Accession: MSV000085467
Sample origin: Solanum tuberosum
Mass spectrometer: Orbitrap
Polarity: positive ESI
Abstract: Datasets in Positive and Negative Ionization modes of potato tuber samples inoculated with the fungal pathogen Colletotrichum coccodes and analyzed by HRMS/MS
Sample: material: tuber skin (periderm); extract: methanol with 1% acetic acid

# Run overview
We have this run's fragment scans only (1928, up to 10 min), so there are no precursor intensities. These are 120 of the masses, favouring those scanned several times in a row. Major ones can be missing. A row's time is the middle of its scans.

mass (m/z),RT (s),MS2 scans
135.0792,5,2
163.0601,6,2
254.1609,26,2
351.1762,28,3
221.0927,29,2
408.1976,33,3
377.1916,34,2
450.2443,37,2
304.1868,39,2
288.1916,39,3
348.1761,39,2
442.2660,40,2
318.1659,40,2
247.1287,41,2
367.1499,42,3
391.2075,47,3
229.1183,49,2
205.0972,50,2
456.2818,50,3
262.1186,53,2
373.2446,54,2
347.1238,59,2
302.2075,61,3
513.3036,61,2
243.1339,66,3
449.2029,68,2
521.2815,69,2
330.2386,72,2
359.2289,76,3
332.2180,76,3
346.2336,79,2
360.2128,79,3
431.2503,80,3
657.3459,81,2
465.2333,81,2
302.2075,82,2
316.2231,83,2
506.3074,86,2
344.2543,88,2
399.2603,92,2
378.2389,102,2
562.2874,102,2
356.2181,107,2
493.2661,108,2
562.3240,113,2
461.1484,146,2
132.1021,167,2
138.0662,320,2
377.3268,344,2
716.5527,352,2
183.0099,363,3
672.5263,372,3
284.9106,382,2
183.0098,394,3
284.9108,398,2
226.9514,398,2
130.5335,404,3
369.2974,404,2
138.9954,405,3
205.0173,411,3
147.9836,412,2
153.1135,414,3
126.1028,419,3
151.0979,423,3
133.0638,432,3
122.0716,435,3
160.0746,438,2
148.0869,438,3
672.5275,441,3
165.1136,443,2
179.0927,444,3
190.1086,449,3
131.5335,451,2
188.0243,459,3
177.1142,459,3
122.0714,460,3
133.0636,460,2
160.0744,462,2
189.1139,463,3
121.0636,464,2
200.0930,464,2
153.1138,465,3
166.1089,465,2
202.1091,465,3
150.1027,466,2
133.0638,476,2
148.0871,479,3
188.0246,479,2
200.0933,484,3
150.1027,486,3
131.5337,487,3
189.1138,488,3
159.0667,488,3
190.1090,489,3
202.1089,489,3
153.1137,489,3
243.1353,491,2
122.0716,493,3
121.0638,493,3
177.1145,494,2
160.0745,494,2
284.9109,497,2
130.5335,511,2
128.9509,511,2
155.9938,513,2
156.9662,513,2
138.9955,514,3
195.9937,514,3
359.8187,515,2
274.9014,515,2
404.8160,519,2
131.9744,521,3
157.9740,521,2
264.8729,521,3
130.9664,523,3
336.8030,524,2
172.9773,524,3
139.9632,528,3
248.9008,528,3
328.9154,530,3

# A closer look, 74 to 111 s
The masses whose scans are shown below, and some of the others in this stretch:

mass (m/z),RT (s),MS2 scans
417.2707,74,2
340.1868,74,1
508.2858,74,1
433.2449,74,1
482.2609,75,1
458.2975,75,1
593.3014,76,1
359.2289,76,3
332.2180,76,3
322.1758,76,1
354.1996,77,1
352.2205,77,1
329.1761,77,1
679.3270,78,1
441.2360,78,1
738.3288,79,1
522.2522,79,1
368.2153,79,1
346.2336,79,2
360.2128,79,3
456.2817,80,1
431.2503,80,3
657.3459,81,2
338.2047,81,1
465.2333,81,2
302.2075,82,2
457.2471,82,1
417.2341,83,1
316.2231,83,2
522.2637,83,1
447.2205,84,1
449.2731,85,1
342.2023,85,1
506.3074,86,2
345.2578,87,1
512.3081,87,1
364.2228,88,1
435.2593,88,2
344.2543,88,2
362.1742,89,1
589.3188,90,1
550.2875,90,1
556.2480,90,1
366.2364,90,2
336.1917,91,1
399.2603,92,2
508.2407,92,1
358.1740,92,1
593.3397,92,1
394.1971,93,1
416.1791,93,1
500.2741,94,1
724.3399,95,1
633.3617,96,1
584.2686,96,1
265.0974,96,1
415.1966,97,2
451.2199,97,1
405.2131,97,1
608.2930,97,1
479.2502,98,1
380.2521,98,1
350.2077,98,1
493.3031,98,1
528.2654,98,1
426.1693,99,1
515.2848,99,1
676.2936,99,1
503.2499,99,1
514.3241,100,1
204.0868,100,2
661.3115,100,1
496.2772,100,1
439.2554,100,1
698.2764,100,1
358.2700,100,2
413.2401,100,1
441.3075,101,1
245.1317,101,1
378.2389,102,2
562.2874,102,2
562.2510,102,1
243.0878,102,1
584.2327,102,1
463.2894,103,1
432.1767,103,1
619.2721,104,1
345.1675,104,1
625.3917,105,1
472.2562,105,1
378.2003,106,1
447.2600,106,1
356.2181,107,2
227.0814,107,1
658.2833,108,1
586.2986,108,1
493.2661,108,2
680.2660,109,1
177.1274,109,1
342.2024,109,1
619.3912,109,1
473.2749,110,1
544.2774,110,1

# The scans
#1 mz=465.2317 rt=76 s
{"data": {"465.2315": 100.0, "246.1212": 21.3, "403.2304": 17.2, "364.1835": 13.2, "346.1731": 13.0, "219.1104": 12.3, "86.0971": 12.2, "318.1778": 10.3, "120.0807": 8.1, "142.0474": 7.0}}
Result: C20H34N4NaO7+; most likely C20H34N4O7 as [M+Na]+. No structure assigned. This ion alone may not settle the call.
Assigned peaks: 465.2315: C20H34N4NaO7+ precursor | 346.1731: C16H25N3NaO4+ | 246.1212: C11H17N3NaO2+ | 219.1104: C10H16N2NaO2+ | 142.0474: C4H9NNaO3+ | 120.0807: C8H10N+ | 86.0971: C5H12N+

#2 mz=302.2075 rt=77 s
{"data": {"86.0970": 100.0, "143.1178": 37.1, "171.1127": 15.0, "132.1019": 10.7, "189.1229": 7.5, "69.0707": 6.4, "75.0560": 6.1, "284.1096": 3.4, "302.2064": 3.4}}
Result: C14H28N3O4+; most likely C14H27N3O4 as [M+H]+. No structure assigned.
Assigned peaks: 302.2064: C14H28N3O4+ precursor | 189.1229: C8H17N2O3+ | 171.1127: C8H15N2O2+ | 143.1178: C7H15N2O+ | 132.1019: C6H14NO2+ | 86.0970: C5H12N+ | 75.0560: C2H7N2O+ | 69.0707: C5H9+
Candidates for C14H27N3O4 [M+H]+, with the chance of each: 17% Gly-Ile-Ile, CCC(C)C(NC(=O)C(NC(=O)CN)C(C)CC)C(=O)O | 5% Gly-Leu-Ile, CCC(C)C(NC(=O)C(CC(C)C)NC(=O)CN)C(=O)O | 4% Gly-Ile-Leu, CCC(C)C(NC(=O)CN)C(=O)NC(CC(C)C)C(=O)O | 74% something else

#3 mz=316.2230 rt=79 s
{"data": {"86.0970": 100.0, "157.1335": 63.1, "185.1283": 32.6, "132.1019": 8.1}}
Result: C15H30N3O4+; most likely C15H29N3O4 as [M+H]+. No structure assigned.
Assigned peaks: 185.1283: C9H17N2O2+ | 157.1335: C8H17N2O+ | 132.1019: C6H14NO2+ | 86.0970: C5H12N+
Candidates for C15H29N3O4 [M+H]+, with the chance of each: 8% Ala-Ile-Ile, CCC(C)C(NC(=O)C(NC(=O)C(C)N)C(C)CC)C(=O)O | 6% Ala-Ile-Leu, CCC(C)C(NC(=O)C(C)N)C(=O)NC(CC(C)C)C(=O)O | 5% Ala-Leu-Ile, CCC(C)C(NC(=O)C(CC(C)C)NC(=O)C(C)N)C(=O)O | 3% Ala-Leu-Leu, CC(C)CC(NC(=O)C(CC(C)C)NC(=O)C(C)N)C(=O)O | 78% something else

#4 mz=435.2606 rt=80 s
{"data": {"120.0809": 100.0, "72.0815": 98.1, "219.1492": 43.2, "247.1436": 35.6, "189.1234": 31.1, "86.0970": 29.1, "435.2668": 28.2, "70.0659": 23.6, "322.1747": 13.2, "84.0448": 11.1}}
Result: C22H35N4O5+; most likely C22H34N4O5 as [M+H]+. No structure assigned. Likely class: Polypeptides.
Assigned peaks: 247.1436: C14H19N2O2+ | 219.1492: C13H19N2O+ | 189.1234: C8H17N2O3+ | 120.0809: C8H10N+ | 86.0970: C5H12N+ | 84.0448: C4H6NO+ | 72.0815: C4H10N+ | 70.0659: C4H8N+

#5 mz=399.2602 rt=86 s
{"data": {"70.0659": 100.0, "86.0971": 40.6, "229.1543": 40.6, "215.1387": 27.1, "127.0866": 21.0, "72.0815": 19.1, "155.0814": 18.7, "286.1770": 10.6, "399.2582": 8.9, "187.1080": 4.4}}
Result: C19H35N4O5+; most likely C19H34N4O5 as [M+H]+. No structure assigned. Likely class: Polypeptides.
Assigned peaks: 399.2582: C19H35N4O5+ precursor | 286.1770: C13H24N3O4+ | 229.1543: C11H21N2O3+ | 215.1387: C10H19N2O3+ | 187.1080: C8H15N2O3+ | 155.0814: C7H11N2O2+ | 127.0866: C6H11N2O+ | 86.0971: C5H12N+ | 72.0815: C4H10N+ | 70.0659: C4H8N+
Candidates for C19H34N4O5 [M+H]+, with the chance of each: 7% CCC(C)C(NC(=O)CN)C(=O)NC(C(=O)N1CCCC1C(=O)O)C(C)CC (in silico) | 6% CCC(C)C(NC(=O)CN)C(=O)NC(CC(C)C)C(=O)N1CCCC1C(=O)O (in silico) | 87% something else

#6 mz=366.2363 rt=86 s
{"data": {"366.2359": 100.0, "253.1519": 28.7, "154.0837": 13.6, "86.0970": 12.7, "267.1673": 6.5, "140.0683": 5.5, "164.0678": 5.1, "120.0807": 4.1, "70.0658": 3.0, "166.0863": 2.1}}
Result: C17H33N3NaO4+; most likely C17H33N3O4 as [M+Na]+. No structure assigned.
Assigned peaks: 366.2359: C17H33N3NaO4+ precursor | 253.1519: C11H22N2NaO3+ | 166.0863: C9H12NO2+ | 164.0678: C7H11NNaO2+ | 154.0837: C6H13NNaO2+ | 140.0683: C5H11NNaO2+ | 120.0807: C8H10N+ | 86.0970: C5H12N+ | 70.0658: C4H8N+

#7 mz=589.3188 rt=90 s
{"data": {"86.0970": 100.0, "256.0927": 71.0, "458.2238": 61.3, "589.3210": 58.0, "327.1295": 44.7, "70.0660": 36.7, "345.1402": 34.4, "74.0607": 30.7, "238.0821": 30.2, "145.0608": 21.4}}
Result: Low-mass fragments fit 145.0608 C5H9N2O3+, 86.0970 C5H12N+. Often a marker: 86.0970 (leucine or isoleucine immonium); isomers are possible. Formula: undetermined. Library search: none.

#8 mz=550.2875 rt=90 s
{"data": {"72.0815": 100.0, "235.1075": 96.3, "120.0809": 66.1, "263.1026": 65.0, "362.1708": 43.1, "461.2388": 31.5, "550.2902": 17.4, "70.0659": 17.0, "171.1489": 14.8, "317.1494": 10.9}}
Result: Low-mass fragments fit 120.0809 C8H10N+. Often a marker: 120.0809 (phenylalanine immonium); isomers are possible. Formula: undetermined. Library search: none.

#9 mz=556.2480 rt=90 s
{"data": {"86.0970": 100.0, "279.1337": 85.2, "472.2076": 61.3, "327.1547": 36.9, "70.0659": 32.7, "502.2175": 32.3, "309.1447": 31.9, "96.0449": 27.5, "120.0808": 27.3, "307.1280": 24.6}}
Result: Mass differences fit 3 H2O to 502.2175. Formula candidates: C29H38N3O6S+ 0.53. Top candidate: [M+H]+ of C29H37N3O6S. Under C29H38N3O6S+: assigned product ions: 502.2175 C29H32N3O3S+, 472.2076 C28H30N3O2S+, 327.1547 C15H23N2O6+, 309.1447 C15H21N2O5+, 279.1337 C14H19N2O4+, 120.0808 C8H10N+, 96.0449 C5H6NO+, 86.0970 C5H12N+, 70.0659 C4H8N+. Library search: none.

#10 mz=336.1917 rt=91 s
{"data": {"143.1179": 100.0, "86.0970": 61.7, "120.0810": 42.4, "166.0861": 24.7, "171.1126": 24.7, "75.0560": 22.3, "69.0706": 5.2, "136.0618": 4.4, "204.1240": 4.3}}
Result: C17H26N3O4+; most likely C17H25N3O4 as [M+H]+. No structure assigned.
Assigned peaks: 204.1240: C9H18NO4+ | 171.1126: C8H15N2O2+ | 166.0861: C9H12NO2+ | 143.1179: C7H15N2O+ | 120.0810: C8H10N+ | 86.0970: C5H12N+ | 75.0560: C2H7N2O+ | 69.0706: C5H9+
Candidates for C17H25N3O4 [M+H]+, with the chance of each: 22% Gly-Ile-Phe, CCC(C)C(NC(=O)CN)C(=O)NC(Cc1ccccc1)C(=O)O | 19% Gly-Leu-Phe, CC(C)CC(NC(=O)CN)C(=O)NC(Cc1ccccc1)C(=O)O | 59% something else

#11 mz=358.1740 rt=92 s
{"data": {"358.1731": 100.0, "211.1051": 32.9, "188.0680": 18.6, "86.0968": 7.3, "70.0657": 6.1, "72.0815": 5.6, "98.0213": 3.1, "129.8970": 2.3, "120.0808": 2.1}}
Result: Appears at about the same time as scan 10, and the two masses fit one molecule, C17H25N3O4, as [M+H]+ there and [M+Na]+ here. [M+Na]+ of C17H25N3O4; a weak lead is Gly-Leu-Phe, CC(C)CC(NC(=O)CN)C(=O)NC(Cc1ccccc1)C(=O)O or something close to it. This ion alone may not settle the call.
Assigned peaks: 358.1731: C17H25N3NaO4+ precursor | 211.1051: C8H16N2NaO3+ | 188.0680: C9H11NNaO2+ | 120.0808: C8H10N+ | 98.0213: C2H5NNaO2+ | 86.0968: C5H12N+ | 72.0815: C4H10N+ | 70.0657: C4H8N+

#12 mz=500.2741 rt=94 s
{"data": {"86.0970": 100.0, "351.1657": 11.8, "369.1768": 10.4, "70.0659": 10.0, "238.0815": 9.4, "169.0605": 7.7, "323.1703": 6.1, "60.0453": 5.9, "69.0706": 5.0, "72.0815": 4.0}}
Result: Low-mass fragments fit 169.0605 C7H9N2O3+, 86.0970 C5H12N+. Often a marker: 86.0970 (leucine or isoleucine immonium); isomers are possible. Formula: undetermined. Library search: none.

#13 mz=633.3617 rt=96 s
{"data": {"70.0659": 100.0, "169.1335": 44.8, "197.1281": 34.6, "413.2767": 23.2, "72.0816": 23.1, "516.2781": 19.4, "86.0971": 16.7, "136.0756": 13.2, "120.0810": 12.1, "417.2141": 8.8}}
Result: C31H49N6O8+; most likely C31H48N6O8 as [M+H]+. No structure assigned. Likely class: Polypeptides.
Assigned peaks: 417.2141: C21H29N4O5+ | 413.2767: C20H37N4O5+ | 197.1281: C10H17N2O2+ | 169.1335: C9H17N2O+ | 136.0756: C8H10NO+ | 120.0810: C8H10N+ | 86.0971: C5H12N+ | 72.0816: C4H10N+ | 70.0659: C4H8N+
Candidates for C31H48N6O8 [M+H]+, with the chance of each: 22% CC(C)C(NC(=O)C(NC(=O)C(NC(=O)C1CCCN1C(=O)C(Cc1ccc(O)cc1)NC(=O)CN)C(C)C)C(C)C)C(=O)O (in silico) | 78% something else

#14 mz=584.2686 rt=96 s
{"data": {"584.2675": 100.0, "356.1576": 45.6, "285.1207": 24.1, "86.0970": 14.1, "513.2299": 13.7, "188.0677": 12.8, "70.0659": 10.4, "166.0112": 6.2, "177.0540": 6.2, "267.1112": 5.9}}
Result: C27H39N5NaO8+; most likely C27H39N5O8 as [M+Na]+. No structure assigned. Likely class: Polypeptides. This ion alone may not settle the call.
Assigned peaks: 584.2675: C27H39N5NaO8+ precursor | 267.1112: C14H16N2NaO2+ | 177.0540: C10H9O3+ | 166.0112: C5H5NNaO4+ | 86.0970: C5H12N+ | 70.0659: C4H8N+

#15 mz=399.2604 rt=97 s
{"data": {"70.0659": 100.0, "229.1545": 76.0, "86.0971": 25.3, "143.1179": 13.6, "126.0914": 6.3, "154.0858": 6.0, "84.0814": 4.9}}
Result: [M+H]+ of C19H34N4O5; a weak lead is CCC(C)C(NC(=O)C1CCCN1C(=O)C(NC(=O)C(C)N)C(C)C)C(=O)O or something close to it.
Assigned peaks: 229.1545: C11H21N2O3+ | 154.0858: C8H12NO2+ | 143.1179: C7H15N2O+ | 126.0914: C7H12NO+ | 86.0971: C5H12N+ | 84.0814: C5H10N+ | 70.0659: C4H8N+
Candidates for C19H34N4O5 [M+H]+, with the chance of each: 36% CCC(C)C(NC(=O)C1CCCN1C(=O)C(NC(=O)C(C)N)C(C)C)C(=O)O | 3% CC(C)CC(NC(=O)C1CCCN1C(=O)C(NC(=O)C(C)N)C(C)C)C(=O)O (in silico) | 61% something else

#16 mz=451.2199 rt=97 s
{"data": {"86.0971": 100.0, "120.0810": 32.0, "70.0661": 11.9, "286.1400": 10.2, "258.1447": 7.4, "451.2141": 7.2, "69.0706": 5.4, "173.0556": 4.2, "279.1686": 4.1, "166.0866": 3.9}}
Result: Low-mass fragments fit 120.0810 C8H10N+, 86.0971 C5H12N+. Often a marker: 120.0810 (phenylalanine immonium), 86.0971 (leucine or isoleucine immonium); isomers are possible. Formula: undetermined. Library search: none.

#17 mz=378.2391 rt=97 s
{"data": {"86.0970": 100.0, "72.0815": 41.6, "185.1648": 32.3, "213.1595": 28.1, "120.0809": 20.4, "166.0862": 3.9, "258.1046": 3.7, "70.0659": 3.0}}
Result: C20H32N3O4+; most likely C20H31N3O4 as [M+H]+. No structure assigned. Likely class: Polypeptides.
Assigned peaks: 213.1595: C11H21N2O2+ | 185.1648: C10H21N2O+ | 120.0809: C8H10N+ | 86.0970: C5H12N+ | 72.0815: C4H10N+
Candidates for C20H31N3O4 [M+H]+, with the chance of each: 44% Ile-Val-Phe, CCC(C)C(N)C(=O)NC(C(=O)NC(Cc1ccccc1)C(=O)O)C(C)C | 4% Leu-Val-Phe, CC(C)CC(N)C(=O)NC(C(=O)NC(Cc1ccccc1)C(=O)O)C(C)C | 3% Val-Ile-Phe, CCC(C)C(NC(=O)C(N)C(C)C)C(=O)NC(Cc1ccccc1)C(=O)O | 49% something else

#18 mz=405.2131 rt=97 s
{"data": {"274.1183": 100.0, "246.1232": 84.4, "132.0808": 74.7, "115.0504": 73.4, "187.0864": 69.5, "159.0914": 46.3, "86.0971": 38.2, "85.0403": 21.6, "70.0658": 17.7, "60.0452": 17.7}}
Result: [M+H]+ of C20H28N4O5; a weak lead is CCC(C)C(NC(=O)C(Cc1c[nH]c2ccccc12)NC(=O)C(N)CO)C(=O)O or something close to it. Likely class: Carboxylic acids and derivatives.
Assigned peaks: 274.1183: C14H16N3O3+ | 246.1232: C13H16N3O2+ | 187.0864: C11H11N2O+ | 159.0914: C10H11N2+ | 132.0808: C9H10N+ | 115.0504: C4H7N2O2+ | 86.0971: C5H12N+ | 85.0403: C3H5N2O+ | 70.0658: C4H8N+ | 60.0452: C2H6NO+
Candidates for C20H28N4O5 [M+H]+, with the chance of each: 14% CCC(C)C(NC(=O)C(Cc1c[nH]c2ccccc12)NC(=O)C(N)CO)C(=O)O | 10% CC(C)CC(NC(=O)C(Cc1c[nH]c2ccccc12)NC(=O)C(N)CO)C(=O)O | 76% something else

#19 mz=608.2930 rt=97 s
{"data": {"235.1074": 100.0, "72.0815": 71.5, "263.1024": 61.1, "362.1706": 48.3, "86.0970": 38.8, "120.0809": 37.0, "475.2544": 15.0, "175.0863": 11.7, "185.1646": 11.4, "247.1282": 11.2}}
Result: C28H42N5O10+; most likely C28H41N5O10 as [M+H]+. No structure assigned.
Assigned peaks: 362.1706: C18H24N3O5+ | 263.1024: C13H15N2O4+ | 235.1074: C12H15N2O3+ | 185.1646: C10H21N2O+ | 175.0863: C10H11N2O+ | 120.0809: C8H10N+ | 86.0970: C5H12N+ | 72.0815: C4H10N+
Candidates for C28H41N5O10 [M+H]+, with the chance of each: 11% CC(C)CC(NC(=O)C(NC(=O)C(Cc1ccccc1)NC(=O)C(N)CC(=O)O)C(C)C)C(=O)NC(CC(=O)O)C(=O)O (in silico) | 4% CCC(C)C(NC(=O)C(NC(=O)C(Cc1ccccc1)NC(=O)C(N)CC(=O)O)C(C)C)C(=O)NC(CC(=O)O)C(=O)O (in silico) | 85% something else

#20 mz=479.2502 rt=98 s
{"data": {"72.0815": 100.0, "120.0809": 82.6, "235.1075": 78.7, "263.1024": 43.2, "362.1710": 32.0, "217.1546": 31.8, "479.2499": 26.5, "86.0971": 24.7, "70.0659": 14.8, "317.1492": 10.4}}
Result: C23H35N4O7+; most likely C23H34N4O7 as [M+H]+. No structure assigned. Likely class: Polypeptides.
Assigned peaks: 479.2499: C23H35N4O7+ precursor | 362.1710: C18H24N3O5+ | 317.1492: C17H21N2O4+ | 263.1024: C13H15N2O4+ | 235.1075: C12H15N2O3+ | 217.1546: C10H21N2O3+ | 120.0809: C8H10N+ | 86.0971: C5H12N+ | 72.0815: C4H10N+ | 70.0659: C4H8N+
Candidates for C23H34N4O7 [M+H]+, with the chance of each: 13% CC(C)C(NC(=O)C(NC(=O)C(CC(=O)O)NC(=O)C(N)Cc1ccccc1)C(C)C)C(=O)O (in silico) | 87% something else

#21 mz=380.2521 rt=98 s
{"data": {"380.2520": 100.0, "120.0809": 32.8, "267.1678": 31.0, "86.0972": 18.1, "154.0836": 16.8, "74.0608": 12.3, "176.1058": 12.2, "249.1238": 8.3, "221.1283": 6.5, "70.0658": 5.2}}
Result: [M+Na]+ of C18H35N3O4; a weak lead is Leu-Leu-Ile, CCC(C)C(NC(=O)C(CC(C)C)NC(=O)C(N)CC(C)C)C(=O)O or something close to it. This ion alone may not settle the call.
Assigned peaks: 380.2520: C18H35N3NaO4+ precursor | 267.1678: C12H24N2NaO3+ | 176.1058: C9H15NNaO+ | 154.0836: C6H13NNaO2+ | 120.0809: C8H10N+ | 86.0972: C5H12N+ | 74.0608: C3H8NO+ | 70.0658: C4H8N+

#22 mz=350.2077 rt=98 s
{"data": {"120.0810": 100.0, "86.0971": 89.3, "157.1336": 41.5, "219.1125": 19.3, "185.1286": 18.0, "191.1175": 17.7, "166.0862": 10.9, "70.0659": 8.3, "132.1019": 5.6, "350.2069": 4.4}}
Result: C18H28N3O4+; most likely C18H27N3O4 as [M+H]+. No structure assigned.
Assigned peaks: 350.2069: C18H28N3O4+ precursor | 219.1125: C12H15N2O2+ | 191.1175: C11H15N2O+ | 185.1286: C9H17N2O2+ | 166.0862: C9H12NO2+ | 157.1336: C8H17N2O+ | 132.1019: C6H14NO2+ | 120.0810: C8H10N+ | 86.0971: C5H12N+ | 70.0659: C4H8N+
Candidates for C18H27N3O4 [M+H]+, with the chance of each: 16% Ala-Phe-Leu, CC(C)CC(NC(=O)C(Cc1ccccc1)NC(=O)C(C)N)C(=O)O | 12% Ala-Phe-Ile, CCC(C)C(NC(=O)C(Cc1ccccc1)NC(=O)C(C)N)C(=O)O | 72% something else

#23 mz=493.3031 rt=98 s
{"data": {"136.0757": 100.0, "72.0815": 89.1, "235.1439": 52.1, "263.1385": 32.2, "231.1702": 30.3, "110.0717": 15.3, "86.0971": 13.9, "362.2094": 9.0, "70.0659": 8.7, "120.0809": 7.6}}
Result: C25H41N4O6+; most likely C25H40N4O6 as [M+H]+. No structure assigned.
Assigned peaks: 263.1385: C14H19N2O3+ | 235.1439: C13H19N2O2+ | 231.1702: C11H23N2O3+ | 136.0757: C8H10NO+ | 120.0809: C8H10N+ | 110.0717: C5H8N3+ | 86.0971: C5H12N+ | 72.0815: C4H10N+ | 70.0659: C4H8N+
Candidates for C25H40N4O6 [M+H]+, with the chance of each: 7% CCC(C)C(NC(=O)C(NC(=O)C(NC(=O)C(N)Cc1ccc(O)cc1)C(C)C)C(C)C)C(=O)O (in silico) | 5% CC(C)CC(NC(=O)C(NC(=O)C(NC(=O)C(N)Cc1ccc(O)cc1)C(C)C)C(C)C)C(=O)O (in silico) | 88% something else

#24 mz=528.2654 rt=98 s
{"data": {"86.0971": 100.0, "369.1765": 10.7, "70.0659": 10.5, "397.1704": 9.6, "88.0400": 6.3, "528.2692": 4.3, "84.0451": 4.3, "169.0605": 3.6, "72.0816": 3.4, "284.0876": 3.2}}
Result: Low-mass fragments fit 88.0400 C3H6NO2+, 86.0971 C5H12N+. Often a marker: 86.0971 (leucine or isoleucine immonium); isomers are possible. Formula: undetermined. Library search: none.

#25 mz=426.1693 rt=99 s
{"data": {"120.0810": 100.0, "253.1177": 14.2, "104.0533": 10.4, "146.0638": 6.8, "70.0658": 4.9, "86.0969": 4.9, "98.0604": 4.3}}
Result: C19H28N3O6S+; most likely C19H27N3O6S as [M+H]+. No structure assigned. Likely class: Polypeptides.
Assigned peaks: 253.1177: C12H17N2O4+ | 146.0638: C6H12NOS+ | 120.0810: C8H10N+ | 104.0533: C4H10NS+ | 98.0604: C5H8NO+ | 86.0969: C5H12N+ | 70.0658: C4H8N+
Candidates for C19H27N3O6S [M+H]+, with the chance of each: 23% CSCCC(NC(C)=O)C(=O)NC(Cc1ccccc1)C(=O)NC(CO)C(=O)O (in silico) | 77% something else

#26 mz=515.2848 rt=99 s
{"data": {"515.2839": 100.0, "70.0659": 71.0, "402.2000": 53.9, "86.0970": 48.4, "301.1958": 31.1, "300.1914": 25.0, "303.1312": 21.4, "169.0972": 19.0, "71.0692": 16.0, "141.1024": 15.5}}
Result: Comes out with scan 23, and the two masses fit one molecule, C25H40N4O6, as [M+H]+ there and [M+Na]+ here. The ion is then C25H40N4NaO6+.
Assigned peaks: 515.2839: C25H40N4NaO6+ precursor | 402.2000: C19H29N3NaO5+ | 301.1958: C23H25+ | 169.0972: C8H13N2O2+ | 141.1024: C7H13N2O+ | 86.0970: C5H12N+ | 70.0659: C4H8N+

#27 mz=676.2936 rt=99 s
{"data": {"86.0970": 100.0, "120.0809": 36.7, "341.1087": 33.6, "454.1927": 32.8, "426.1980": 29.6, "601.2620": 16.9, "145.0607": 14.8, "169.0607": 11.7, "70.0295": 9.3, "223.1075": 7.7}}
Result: Mass differences fit C2H5NO2 to 601.2620. Low-mass fragments fit 169.0607 C7H9N2O3+, 145.0607 C5H9N2O3+, 120.0809 C8H10N+, 86.0970 C5H12N+. Often a marker: 120.0809 (phenylalanine immonium), 86.0970 (leucine or isoleucine immonium); isomers are possible. Formula: undetermined. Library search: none.

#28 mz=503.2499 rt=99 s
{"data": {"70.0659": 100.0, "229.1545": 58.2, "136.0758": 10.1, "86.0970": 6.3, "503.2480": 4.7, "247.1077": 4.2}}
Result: Ion formula C25H35N4O7+; adduct and structure open. Likely class: Polypeptides.
Assigned peaks: 503.2480: C25H35N4O7+ precursor | 247.1077: C13H15N2O3+ | 229.1545: C11H21N2O3+ | 136.0758: C8H10NO+ | 86.0970: C5H12N+ | 70.0659: C4H8N+

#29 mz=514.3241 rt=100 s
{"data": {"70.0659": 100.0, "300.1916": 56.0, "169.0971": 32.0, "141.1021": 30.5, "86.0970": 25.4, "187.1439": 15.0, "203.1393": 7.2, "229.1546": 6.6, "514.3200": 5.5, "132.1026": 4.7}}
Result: C24H44N5O7+; most likely C24H43N5O7 as [M+H]+. No structure assigned. Likely class: Polypeptides.
Assigned peaks: 514.3200: C24H44N5O7+ precursor | 300.1916: C14H26N3O4+ | 229.1546: C11H21N2O3+ | 203.1393: C9H19N2O3+ | 187.1439: C9H19N2O2+ | 169.0971: C8H13N2O2+ | 141.1021: C7H13N2O+ | 132.1026: C6H14NO2+ | 86.0970: C5H12N+ | 70.0659: C4H8N+

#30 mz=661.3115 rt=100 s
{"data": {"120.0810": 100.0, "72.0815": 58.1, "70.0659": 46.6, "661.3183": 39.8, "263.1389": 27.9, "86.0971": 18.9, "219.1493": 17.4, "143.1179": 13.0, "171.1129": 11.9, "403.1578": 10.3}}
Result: Low-mass fragments fit 171.1129 C8H15N2O2+, 143.1179 C7H15N2O+, 120.0810 C8H10N+, 86.0971 C5H12N+. Often a marker: 120.0810 (phenylalanine immonium), 86.0971 (leucine or isoleucine immonium); isomers are possible. Formula: undetermined. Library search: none.

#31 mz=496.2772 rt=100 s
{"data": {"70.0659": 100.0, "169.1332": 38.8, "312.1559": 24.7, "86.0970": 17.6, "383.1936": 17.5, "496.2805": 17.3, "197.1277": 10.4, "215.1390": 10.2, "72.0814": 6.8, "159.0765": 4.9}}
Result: Tentative composition C23H38N5O7+. This ion alone may not settle the call.
Assigned peaks: 496.2805: C23H38N5O7+ precursor | 383.1936: C17H27N4O6+ | 312.1559: C14H22N3O5+ | 215.1390: C10H19N2O3+ | 197.1277: C8H15N5O+• | 169.1332: C9H17N2O+ | 159.0765: C6H11N2O3+ | 86.0970: C5H12N+ | 72.0814: C4H10N+ | 70.0659: C4H8N+

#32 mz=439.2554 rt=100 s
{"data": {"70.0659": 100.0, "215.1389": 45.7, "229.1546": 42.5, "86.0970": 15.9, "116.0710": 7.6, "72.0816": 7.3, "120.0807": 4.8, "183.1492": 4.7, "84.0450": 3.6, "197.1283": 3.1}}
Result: C21H35N4O6+; most likely C21H34N4O6 as [M+H]+. No structure assigned.
Assigned peaks: 229.1546: C11H21N2O3+ | 215.1389: C10H19N2O3+ | 183.1492: C10H19N2O+ | 120.0807: C8H10N+ | 116.0710: C5H10NO2+ | 86.0970: C5H12N+ | 72.0816: C4H10N+ | 70.0659: C4H8N+

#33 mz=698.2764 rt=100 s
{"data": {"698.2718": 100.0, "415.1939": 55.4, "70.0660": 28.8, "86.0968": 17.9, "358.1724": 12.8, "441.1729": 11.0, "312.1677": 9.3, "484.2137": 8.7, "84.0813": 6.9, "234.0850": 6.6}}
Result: Low-mass fragments fit 86.0968 C5H12N+, 84.0813 C5H10N+. Often a marker: 86.0968 (leucine or isoleucine immonium); isomers are possible. Formula: undetermined. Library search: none.

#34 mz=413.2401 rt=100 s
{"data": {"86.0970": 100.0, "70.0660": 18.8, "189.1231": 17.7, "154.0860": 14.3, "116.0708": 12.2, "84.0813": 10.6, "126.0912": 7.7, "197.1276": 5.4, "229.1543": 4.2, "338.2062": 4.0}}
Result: Low-mass fragments fit 154.0860 C8H12NO2+, 126.0912 C7H12NO+, 116.0708 C5H10NO2+, 86.0970 C5H12N+, 84.0813 C5H10N+. Often a marker: 86.0970 (leucine or isoleucine immonium); isomers are possible. Formula: undetermined. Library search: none.

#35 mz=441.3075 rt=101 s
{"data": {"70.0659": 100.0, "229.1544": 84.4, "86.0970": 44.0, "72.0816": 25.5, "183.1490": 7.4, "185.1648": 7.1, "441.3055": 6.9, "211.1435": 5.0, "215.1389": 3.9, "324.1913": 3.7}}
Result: C22H41N4O5+; most likely C22H40N4O5 as [M+H]+. No structure assigned. Likely class: Polypeptides.
Assigned peaks: 441.3055: C22H41N4O5+ precursor | 229.1544: C11H21N2O3+ | 211.1435: C11H19N2O2+ | 185.1648: C10H21N2O+ | 183.1490: C10H19N2O+ | 86.0970: C5H12N+ | 72.0816: C4H10N+ | 70.0659: C4H8N+

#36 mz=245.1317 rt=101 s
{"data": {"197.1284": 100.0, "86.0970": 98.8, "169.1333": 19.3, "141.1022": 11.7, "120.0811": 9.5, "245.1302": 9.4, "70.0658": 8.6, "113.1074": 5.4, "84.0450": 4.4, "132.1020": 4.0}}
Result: Tentative composition C11H21N2O2S+. This spectrum alone may not be enough to confirm it.
Assigned peaks: 245.1302: C11H21N2O2S+ precursor | 197.1284: C10H17N2O2+ loss of CH4S | 169.1333: C9H17N2O+ loss of C2H4OS | 141.1022: C7H13N2O+ | 132.1020: C6H14NO2+ | 120.0811: C8H10N+ | 113.1074: C6H13N2+ | 86.0970: C5H12N+ | 84.0450: C4H6NO+ | 70.0658: C4H8N+

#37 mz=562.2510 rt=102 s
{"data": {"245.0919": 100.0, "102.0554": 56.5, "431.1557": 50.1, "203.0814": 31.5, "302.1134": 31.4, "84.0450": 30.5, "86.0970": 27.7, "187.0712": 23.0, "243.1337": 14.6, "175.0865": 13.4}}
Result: C26H36N5O9+; most likely C26H35N5O9 as [M+H]+. No structure assigned.
Assigned peaks: 431.1557: C20H23N4O7+ | 302.1134: C15H16N3O4+ | 245.0919: C13H13N2O3+ | 243.1337: C11H19N2O4+ | 203.0814: C11H11N2O2+ | 187.0712: C7H11N2O4+ | 175.0865: C10H11N2O+ | 102.0554: C4H8NO2+ | 86.0970: C5H12N+ | 84.0450: C4H6NO+

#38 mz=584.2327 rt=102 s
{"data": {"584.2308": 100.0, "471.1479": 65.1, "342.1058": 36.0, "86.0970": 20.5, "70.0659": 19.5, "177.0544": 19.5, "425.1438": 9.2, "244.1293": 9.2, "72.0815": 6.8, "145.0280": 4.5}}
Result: Elutes with scan 37, and the two masses fit one molecule, C26H35N5O9, as [M+H]+ there and [M+Na]+ here. So this ion is probably C26H35N5NaO9+.
Assigned peaks: 584.2308: C26H35N5NaO9+ precursor | 471.1479: C20H24N4NaO8+ | 425.1438: C19H22N4NaO6+ | 244.1293: C10H18N3O4+ | 177.0544: C10H9O3+ | 145.0280: C9H5O2+ | 86.0970: C5H12N+ | 72.0815: C4H10N+ | 70.0659: C4H8N+

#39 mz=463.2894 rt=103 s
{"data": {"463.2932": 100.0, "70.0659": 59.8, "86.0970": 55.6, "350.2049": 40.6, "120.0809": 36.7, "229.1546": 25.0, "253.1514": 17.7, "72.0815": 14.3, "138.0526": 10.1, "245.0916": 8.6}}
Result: Elutes with scan 35, and the two masses fit one molecule, C22H40N4O5, as [M+H]+ there and [M+Na]+ here. Without that clue: Low-mass fragments fit 120.0809 C8H10N+, 86.0970 C5H12N+. Often a marker: 120.0809 (phenylalanine immonium), 86.0970 (leucine or isoleucine immonium); isomers are possible. Formula: undetermined. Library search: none.

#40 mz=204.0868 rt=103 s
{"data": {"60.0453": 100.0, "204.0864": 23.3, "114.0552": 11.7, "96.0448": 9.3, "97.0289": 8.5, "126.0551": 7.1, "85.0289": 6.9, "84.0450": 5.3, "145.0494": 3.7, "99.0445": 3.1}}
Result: Ion formula C8H14NO5+; adduct and structure open.
Assigned peaks: 204.0864: C8H14NO5+ precursor | 126.0551: C6H8NO2+ loss of C2H6O3 | 114.0552: C5H8NO2+ loss of C3H6O3 | 97.0289: C5H5O2+ | 96.0448: C5H6NO+ | 85.0289: C4H5O2+ | 84.0450: C4H6NO+ | 60.0453: C2H6NO+

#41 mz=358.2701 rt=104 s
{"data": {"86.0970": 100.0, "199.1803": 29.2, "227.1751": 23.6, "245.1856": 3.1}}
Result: Appears at about the same time as scan 21, and the two masses fit one molecule, C18H35N3O4, as [M+Na]+ there and [M+H]+ here. So this ion is probably C18H36N3O4+.
Assigned peaks: 227.1751: C12H23N2O2+ | 199.1803: C11H23N2O+ | 86.0970: C5H12N+
Candidates for C18H35N3O4 [M+H]+, with the chance of each: 15% Leu-leu-leu, CC(C)CC(N)C(=O)NC(CC(C)C)C(=O)NC(CC(C)C)C(=O)O | 4% Ile-Ile-Ile, CCC(C)C(N)C(=O)NC(C(=O)NC(C(=O)O)C(C)CC)C(C)CC | 81% something else

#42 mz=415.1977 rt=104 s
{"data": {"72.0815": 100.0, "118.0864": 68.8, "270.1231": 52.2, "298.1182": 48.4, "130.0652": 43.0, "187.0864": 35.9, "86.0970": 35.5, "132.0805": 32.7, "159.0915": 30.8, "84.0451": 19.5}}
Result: C21H27N4O5+; most likely C21H26N4O5 as [M+H]+. No structure assigned. Likely class: Carboxylic acids and derivatives.
Assigned peaks: 298.1182: C16H16N3O3+ | 270.1231: C15H16N3O2+ | 187.0864: C11H11N2O+ | 159.0915: C10H11N2+ | 132.0805: C9H10N+ | 130.0652: C9H8N+ | 118.0864: C5H12NO2+ | 86.0970: C5H12N+ | 84.0451: C4H6NO+ | 72.0815: C4H10N+
Candidates for C21H26N4O5 [M+H]+, with the chance of each: 17% CC(C)C(NC(=O)C(Cc1c[nH]c2ccccc12)NC(=O)C1CCC(=O)N1)C(=O)O (in silico) | 83% something else

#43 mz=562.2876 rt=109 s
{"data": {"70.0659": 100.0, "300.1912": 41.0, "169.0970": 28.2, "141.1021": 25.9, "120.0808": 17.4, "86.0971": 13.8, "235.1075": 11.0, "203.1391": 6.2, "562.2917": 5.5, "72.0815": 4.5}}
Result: Ion formula C27H40N5O8+; adduct and structure open. Likely class: Polypeptides.
Assigned peaks: 562.2917: C27H40N5O8+ precursor | 300.1912: C14H26N3O4+ | 235.1075: C12H15N2O3+ | 203.1391: C9H19N2O3+ | 169.0970: C8H13N2O2+ | 141.1021: C7H13N2O+ | 120.0808: C8H10N+ | 86.0971: C5H12N+ | 72.0815: C4H10N+ | 70.0659: C4H8N+

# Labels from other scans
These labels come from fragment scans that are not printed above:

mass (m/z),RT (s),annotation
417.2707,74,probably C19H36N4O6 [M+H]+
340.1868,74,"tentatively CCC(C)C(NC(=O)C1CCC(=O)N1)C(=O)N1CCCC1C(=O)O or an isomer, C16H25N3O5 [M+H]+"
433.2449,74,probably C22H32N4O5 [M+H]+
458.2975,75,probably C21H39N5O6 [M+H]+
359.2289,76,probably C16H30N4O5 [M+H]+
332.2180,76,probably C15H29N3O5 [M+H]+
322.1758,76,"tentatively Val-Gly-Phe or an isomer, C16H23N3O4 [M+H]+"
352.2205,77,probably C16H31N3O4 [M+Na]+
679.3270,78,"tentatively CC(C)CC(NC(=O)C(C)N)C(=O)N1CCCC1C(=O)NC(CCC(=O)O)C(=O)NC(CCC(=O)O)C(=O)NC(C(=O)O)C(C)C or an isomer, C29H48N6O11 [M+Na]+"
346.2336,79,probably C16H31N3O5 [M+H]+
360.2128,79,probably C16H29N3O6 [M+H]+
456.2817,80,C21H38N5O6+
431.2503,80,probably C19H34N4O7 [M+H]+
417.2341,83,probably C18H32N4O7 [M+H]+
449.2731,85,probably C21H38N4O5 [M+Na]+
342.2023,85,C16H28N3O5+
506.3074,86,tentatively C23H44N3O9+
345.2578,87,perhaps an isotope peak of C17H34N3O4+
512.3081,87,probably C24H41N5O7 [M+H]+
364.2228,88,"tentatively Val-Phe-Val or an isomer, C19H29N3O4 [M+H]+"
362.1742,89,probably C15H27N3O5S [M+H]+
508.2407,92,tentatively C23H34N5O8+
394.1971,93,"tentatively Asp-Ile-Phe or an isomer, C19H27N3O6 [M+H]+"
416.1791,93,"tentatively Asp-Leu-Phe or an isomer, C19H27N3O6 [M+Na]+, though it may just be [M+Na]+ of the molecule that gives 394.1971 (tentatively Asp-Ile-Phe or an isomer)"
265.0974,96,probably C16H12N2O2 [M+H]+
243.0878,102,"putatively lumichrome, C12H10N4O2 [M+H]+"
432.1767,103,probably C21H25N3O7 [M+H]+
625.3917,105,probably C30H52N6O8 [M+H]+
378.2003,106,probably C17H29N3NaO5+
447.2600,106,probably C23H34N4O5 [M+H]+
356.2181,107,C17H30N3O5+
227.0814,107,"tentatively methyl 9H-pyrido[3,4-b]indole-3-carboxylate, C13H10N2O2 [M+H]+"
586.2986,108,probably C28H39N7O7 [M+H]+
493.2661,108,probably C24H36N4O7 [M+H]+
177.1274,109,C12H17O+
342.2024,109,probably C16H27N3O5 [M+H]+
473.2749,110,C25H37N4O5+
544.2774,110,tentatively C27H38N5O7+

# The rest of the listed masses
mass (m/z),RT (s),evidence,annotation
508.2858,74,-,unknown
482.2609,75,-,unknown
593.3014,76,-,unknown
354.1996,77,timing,probably [M+Na]+ of the molecule that gives 332.2180 (C15H29N3O5)
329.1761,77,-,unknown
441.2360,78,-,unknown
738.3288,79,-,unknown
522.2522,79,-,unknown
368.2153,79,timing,probably [M+Na]+ of the molecule that gives 346.2336 (C16H31N3O5)
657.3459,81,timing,probably [M+H]+ of the molecule that gives 679.3270 (C29H48N6O11)
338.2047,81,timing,probably [M+Na]+ of the molecule that gives 316.2231 (C15H29N3O4)
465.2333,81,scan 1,probably C20H34N4O7 [M+Na]+
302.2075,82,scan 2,probably C14H27N3O4 [M+H]+
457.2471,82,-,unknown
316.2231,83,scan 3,probably C15H29N3O4 [M+H]+
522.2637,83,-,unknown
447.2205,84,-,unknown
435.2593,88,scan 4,probably C22H34N4O5 [M+H]+
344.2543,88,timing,probably [M+H]+ of the molecule that gives 366.2364 (C17H33N3O4)
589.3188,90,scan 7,unknown
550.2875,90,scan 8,unknown
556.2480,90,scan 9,unknown
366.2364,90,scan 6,probably C17H33N3O4 [M+Na]+
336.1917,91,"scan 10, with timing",probably [M+H]+ of the molecule that gives 358.1740 (tentatively Gly-Leu-Phe or an isomer)
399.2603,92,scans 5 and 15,"tentatively CCC(C)C(NC(=O)C1CCCN1C(=O)C(NC(=O)C(C)N)C(C)C)C(=O)O or an isomer, C19H34N4O5 [M+H]+"
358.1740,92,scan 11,"tentatively Gly-Leu-Phe or an isomer, C17H25N3O4 [M+Na]+"
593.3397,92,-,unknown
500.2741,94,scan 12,unknown
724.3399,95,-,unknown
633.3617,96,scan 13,probably C31H48N6O8 [M+H]+
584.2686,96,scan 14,probably C27H39N5O8 [M+Na]+
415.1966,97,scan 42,probably C21H26N4O5 [M+H]+
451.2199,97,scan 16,unknown
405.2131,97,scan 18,"tentatively CCC(C)C(NC(=O)C(Cc1c[nH]c2ccccc12)NC(=O)C(N)CO)C(=O)O or an isomer, C20H28N4O5 [M+H]+"
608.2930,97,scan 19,probably C28H41N5O10 [M+H]+
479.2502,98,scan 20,probably C23H34N4O7 [M+H]+
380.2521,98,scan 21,"tentatively Leu-Leu-Ile or an isomer, C18H35N3O4 [M+Na]+"
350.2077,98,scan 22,probably C18H27N3O4 [M+H]+
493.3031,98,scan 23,probably C25H40N4O6 [M+H]+
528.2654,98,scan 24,unknown
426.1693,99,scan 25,probably C19H27N3O6S [M+H]+
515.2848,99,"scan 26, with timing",probably [M+Na]+ of the molecule that gives 493.3031 (C25H40N4O6)
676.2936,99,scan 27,unknown
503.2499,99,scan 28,C25H35N4O7+
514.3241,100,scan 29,probably C24H43N5O7 [M+H]+
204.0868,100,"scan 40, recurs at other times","C8H14NO5+ (perhaps background, or a peak's tail)"
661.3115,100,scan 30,unknown
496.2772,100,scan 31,tentatively C23H38N5O7+
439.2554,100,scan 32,probably C21H34N4O6 [M+H]+
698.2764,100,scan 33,unknown
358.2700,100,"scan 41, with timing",probably [M+H]+ of the molecule that gives 380.2521 (tentatively Leu-Leu-Ile or an isomer)
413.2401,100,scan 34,unknown
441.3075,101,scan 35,probably C22H40N4O5 [M+H]+
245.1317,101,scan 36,tentatively C11H21N2O2S+
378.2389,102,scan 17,probably C20H31N3O4 [M+H]+
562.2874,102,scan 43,C27H40N5O8+
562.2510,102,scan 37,probably C26H35N5O9 [M+H]+
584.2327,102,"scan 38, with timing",probably [M+Na]+ of the molecule that gives 562.2510 (C26H35N5O9)
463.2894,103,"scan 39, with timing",probably [M+Na]+ of the molecule that gives 441.3075 (C22H40N4O5)
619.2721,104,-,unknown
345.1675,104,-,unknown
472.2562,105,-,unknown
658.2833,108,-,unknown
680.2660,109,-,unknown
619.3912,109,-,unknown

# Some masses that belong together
- At 76 s, 2 masses probably come from one molecule, C15H29N3O5: 332.2180 [M+H]+ and 354.1996 [M+Na]+.
- At 78 s, 2 masses probably come from one molecule, tentatively CC(C)CC(NC(=O)C(C)N)C(=O)N1CCCC1C(=O)NC(CCC(=O)O)C(=O)NC(CCC(=O)O)C(=O)NC(C(=O)O)C(C)C or an isomer (C29H48N6O11): 679.3270 [M+Na]+ and 657.3459 [M+H]+.
- At 79 s, 2 masses probably come from one molecule, C16H31N3O5: 346.2336 [M+H]+ and 368.2153 [M+Na]+.
- At 83 s, 2 masses probably come from one molecule, C15H29N3O4: 316.2231 [M+H]+ and 338.2047 [M+Na]+.
- At 90 s, 2 masses probably come from one molecule, C17H33N3O4: 366.2364 [M+Na]+ and 344.2543 [M+H]+.
- At 92 s, 2 masses probably come from one molecule, tentatively Gly-Leu-Phe or an isomer (C17H25N3O4): 358.1740 [M+Na]+ and 336.1917 [M+H]+.
- At 98 s, 2 masses probably come from one molecule, tentatively Leu-Leu-Ile or an isomer (C18H35N3O4): 380.2521 [M+Na]+ and 358.2700 [M+H]+.
- At 98 s, 2 masses probably come from one molecule, C25H40N4O6: 493.3031 [M+H]+ and 515.2848 [M+Na]+.
- At 101 s, 2 masses probably come from one molecule, C22H40N4O5: 441.3075 [M+H]+ and 463.2894 [M+Na]+.
- At 102 s, 2 masses probably come from one molecule, C26H35N5O9: 562.2510 [M+H]+ and 584.2327 [M+Na]+.